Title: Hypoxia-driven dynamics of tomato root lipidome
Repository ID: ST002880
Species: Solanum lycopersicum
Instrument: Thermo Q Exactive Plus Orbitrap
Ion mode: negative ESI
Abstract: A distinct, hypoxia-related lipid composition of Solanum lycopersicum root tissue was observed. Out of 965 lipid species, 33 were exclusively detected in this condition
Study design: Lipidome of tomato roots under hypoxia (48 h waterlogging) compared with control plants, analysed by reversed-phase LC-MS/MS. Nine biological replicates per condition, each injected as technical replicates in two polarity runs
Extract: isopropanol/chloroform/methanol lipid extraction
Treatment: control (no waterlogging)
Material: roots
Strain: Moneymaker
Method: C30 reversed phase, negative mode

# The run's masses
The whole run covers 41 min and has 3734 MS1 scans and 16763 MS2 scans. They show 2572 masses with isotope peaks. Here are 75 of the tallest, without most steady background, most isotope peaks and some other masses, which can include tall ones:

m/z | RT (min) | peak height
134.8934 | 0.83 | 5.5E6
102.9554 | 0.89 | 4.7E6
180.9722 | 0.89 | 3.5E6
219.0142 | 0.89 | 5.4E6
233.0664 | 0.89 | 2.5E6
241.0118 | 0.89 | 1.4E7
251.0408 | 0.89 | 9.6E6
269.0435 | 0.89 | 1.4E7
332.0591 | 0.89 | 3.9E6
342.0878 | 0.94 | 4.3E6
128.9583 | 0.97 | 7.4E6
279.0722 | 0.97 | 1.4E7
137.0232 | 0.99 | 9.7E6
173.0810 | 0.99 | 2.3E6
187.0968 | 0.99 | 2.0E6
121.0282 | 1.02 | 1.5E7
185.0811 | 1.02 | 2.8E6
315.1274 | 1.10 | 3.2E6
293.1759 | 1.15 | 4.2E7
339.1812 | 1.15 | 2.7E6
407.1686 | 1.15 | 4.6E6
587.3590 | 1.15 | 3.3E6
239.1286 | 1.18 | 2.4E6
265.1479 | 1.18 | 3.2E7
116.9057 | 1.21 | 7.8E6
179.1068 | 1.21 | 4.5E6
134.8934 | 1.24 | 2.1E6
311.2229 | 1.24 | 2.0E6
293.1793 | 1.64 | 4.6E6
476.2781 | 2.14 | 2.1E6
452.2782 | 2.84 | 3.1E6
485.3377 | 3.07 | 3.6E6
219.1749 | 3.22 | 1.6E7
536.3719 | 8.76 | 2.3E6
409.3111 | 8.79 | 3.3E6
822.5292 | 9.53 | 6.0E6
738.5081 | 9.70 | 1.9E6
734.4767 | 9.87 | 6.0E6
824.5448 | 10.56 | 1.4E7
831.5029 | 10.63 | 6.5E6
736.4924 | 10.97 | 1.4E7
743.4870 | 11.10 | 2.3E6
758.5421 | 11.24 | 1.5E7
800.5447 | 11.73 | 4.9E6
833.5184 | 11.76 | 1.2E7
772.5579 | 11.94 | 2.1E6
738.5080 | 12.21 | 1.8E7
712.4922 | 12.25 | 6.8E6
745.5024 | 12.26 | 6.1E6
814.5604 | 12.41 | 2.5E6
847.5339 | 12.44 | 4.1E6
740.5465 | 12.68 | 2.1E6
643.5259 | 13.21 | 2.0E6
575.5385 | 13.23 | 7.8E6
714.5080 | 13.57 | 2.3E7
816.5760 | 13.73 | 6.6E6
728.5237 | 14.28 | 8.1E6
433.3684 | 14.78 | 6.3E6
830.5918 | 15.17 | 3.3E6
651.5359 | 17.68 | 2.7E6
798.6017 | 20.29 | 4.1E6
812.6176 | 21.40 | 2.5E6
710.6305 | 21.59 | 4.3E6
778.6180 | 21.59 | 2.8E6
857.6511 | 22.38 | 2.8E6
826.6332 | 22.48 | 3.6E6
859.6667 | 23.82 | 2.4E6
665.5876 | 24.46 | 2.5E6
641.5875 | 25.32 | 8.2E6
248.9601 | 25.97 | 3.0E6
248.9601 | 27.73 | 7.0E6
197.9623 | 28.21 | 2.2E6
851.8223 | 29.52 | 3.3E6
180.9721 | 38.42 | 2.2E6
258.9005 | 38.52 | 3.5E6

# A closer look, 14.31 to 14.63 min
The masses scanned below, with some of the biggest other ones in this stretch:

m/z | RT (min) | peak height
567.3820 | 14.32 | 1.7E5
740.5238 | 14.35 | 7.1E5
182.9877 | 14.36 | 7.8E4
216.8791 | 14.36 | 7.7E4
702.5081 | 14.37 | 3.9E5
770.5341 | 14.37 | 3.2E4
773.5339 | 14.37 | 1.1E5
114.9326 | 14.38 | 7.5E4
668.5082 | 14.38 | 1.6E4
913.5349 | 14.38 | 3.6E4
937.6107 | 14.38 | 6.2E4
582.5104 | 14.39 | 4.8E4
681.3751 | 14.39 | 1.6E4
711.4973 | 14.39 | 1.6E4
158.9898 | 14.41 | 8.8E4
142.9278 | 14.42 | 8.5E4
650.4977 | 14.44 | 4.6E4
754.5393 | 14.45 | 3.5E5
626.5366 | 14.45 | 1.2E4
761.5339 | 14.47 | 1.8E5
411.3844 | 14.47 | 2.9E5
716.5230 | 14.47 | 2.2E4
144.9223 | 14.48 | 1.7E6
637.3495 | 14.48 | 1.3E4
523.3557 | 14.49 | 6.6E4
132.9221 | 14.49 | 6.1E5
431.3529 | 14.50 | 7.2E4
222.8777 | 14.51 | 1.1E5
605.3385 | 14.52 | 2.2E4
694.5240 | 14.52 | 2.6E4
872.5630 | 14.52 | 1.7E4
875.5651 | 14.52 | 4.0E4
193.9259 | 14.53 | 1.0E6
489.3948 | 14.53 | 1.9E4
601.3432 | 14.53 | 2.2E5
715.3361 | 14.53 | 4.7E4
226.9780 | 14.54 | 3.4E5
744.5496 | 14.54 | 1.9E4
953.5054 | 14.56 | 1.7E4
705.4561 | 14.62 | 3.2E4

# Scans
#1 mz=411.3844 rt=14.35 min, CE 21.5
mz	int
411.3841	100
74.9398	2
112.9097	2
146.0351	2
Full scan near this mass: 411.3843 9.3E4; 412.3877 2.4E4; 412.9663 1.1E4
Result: Ion formula probably C26H51O3-.

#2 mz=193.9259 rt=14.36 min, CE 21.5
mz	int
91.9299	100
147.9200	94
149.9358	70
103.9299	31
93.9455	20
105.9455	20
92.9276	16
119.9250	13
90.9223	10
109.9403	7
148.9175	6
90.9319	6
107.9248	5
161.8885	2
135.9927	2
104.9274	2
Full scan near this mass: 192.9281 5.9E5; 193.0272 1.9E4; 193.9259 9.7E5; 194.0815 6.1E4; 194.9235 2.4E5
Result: Likely inorganic or metal-containing ion.

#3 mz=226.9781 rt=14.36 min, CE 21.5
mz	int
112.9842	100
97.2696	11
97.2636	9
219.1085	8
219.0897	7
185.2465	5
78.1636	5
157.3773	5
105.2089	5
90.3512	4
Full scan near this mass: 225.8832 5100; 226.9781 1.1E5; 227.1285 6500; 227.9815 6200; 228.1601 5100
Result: Likely inorganic or metal-containing ion. A better scan would help confirm this.

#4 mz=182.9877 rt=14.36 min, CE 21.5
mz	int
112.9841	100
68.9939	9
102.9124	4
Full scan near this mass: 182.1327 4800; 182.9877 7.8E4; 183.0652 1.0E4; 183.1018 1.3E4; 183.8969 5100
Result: Likely inorganic or metal-containing ion. A better scan would help confirm this.

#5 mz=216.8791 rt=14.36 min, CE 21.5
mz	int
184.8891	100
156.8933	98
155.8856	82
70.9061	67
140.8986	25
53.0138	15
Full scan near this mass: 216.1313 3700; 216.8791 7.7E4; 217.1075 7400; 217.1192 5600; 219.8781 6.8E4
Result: Likely inorganic or metal-containing ion.

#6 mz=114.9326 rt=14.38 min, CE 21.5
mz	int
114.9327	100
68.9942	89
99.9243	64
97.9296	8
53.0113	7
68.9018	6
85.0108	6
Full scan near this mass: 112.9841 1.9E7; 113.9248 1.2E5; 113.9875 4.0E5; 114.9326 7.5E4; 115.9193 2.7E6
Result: Likely inorganic or metal-containing ion. A better scan would help confirm this. The spectrum may be mixed.

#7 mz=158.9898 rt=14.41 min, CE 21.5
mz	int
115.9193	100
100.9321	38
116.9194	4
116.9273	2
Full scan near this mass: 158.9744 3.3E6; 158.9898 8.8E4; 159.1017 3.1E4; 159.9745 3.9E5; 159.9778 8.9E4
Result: Likely inorganic or metal-containing ion. The spectrum may be mixed.

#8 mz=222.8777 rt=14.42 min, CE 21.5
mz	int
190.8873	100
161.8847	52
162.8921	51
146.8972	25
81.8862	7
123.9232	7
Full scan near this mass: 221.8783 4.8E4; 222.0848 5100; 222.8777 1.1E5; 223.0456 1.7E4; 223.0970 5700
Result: Likely inorganic or metal-containing ion.

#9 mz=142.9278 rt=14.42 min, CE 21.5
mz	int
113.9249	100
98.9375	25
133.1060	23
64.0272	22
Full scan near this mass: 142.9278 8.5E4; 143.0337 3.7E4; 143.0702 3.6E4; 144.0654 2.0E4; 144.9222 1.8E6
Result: Likely inorganic or metal-containing ion.

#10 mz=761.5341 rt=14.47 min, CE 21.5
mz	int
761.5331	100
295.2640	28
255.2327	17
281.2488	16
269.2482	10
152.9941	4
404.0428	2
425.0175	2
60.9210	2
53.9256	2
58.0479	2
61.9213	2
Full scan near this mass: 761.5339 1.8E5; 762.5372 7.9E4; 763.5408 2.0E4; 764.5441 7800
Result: Likely formula C41H79O10P ([M-H]-, ion C41H78O10P-).
Assigned peaks: 255.2327 C16H31O2-; 269.2482 C17H33O2-; 281.2488 C18H33O2-; 295.2640 C19H35O2-; 761.5331 precursor

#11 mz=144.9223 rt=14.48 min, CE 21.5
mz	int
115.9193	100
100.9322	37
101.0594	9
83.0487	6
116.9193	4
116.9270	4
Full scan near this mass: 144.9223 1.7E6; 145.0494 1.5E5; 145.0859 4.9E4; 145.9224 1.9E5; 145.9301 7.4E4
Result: Likely inorganic or metal-containing ion.

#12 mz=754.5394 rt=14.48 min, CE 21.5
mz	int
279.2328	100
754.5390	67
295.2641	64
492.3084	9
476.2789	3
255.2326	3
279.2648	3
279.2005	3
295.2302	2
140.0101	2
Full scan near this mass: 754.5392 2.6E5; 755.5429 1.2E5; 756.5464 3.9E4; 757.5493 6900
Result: Likely formula C42H78NO8P ([M-H]-, ion C42H77NO8P-). Class: Glycerophospholipids.
Assigned peaks: 279.2328 C18H31O2-; 295.2641 C19H35O2-; 492.3084 C24H47NO7P-; 754.5390 precursor

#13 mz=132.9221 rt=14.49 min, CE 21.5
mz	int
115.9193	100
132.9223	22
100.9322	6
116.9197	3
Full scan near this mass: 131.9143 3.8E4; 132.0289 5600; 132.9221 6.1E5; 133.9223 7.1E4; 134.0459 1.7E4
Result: Likely inorganic or metal-containing ion. A better scan would help confirm this.

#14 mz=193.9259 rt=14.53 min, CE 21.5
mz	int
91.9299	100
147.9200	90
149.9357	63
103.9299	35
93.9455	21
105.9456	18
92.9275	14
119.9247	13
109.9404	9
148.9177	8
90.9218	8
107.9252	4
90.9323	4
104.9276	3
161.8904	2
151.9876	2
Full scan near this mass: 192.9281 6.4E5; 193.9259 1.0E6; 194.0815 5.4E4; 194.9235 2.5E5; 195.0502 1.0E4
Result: Likely inorganic or metal-containing ion.

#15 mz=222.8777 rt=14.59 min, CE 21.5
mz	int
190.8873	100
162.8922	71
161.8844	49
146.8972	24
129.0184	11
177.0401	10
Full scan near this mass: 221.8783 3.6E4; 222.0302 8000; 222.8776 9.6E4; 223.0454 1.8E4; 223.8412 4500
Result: Likely inorganic or metal-containing ion.

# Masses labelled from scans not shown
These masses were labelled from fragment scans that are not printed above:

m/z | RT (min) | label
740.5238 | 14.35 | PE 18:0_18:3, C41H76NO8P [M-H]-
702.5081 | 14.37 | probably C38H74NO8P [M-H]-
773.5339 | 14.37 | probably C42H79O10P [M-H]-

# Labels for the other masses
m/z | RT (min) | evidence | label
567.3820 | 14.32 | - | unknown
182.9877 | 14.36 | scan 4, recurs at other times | probably an inorganic or metal-containing ion (perhaps background, or a peak's tail)
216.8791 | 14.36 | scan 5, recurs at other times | probably an inorganic or metal-containing ion (perhaps background, or a peak's tail)
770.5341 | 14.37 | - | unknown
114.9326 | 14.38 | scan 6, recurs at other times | probably an inorganic or metal-containing ion (perhaps background, or a peak's tail)
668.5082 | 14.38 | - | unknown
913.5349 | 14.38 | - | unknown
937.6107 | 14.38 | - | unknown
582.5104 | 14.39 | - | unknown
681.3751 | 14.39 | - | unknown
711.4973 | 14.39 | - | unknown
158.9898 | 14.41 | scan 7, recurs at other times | probably an inorganic or metal-containing ion (perhaps background, or a peak's tail)
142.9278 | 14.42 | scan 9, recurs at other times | probably an inorganic or metal-containing ion (perhaps background, or a peak's tail)
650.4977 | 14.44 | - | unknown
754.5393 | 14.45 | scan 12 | probably C42H78NO8P [M-H]-
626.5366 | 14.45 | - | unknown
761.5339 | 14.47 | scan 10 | probably C41H79O10P [M-H]-
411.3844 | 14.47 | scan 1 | tentatively C26H51O3-
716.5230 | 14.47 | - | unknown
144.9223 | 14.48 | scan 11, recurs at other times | probably an inorganic or metal-containing ion (perhaps background, or a peak's tail)
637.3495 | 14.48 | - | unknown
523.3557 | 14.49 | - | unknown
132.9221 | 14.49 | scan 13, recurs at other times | probably an inorganic or metal-containing ion (perhaps background, or a peak's tail)
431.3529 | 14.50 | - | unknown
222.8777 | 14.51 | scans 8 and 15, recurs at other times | probably an inorganic or metal-containing ion (perhaps background, or a peak's tail)
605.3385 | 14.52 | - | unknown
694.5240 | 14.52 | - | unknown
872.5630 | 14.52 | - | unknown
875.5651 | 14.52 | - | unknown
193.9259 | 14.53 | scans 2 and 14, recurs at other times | probably an inorganic or metal-containing ion (perhaps background, or a peak's tail)
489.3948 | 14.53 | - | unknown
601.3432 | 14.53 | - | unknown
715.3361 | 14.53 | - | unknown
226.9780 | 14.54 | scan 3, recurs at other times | probably an inorganic or metal-containing ion (perhaps background, or a peak's tail)
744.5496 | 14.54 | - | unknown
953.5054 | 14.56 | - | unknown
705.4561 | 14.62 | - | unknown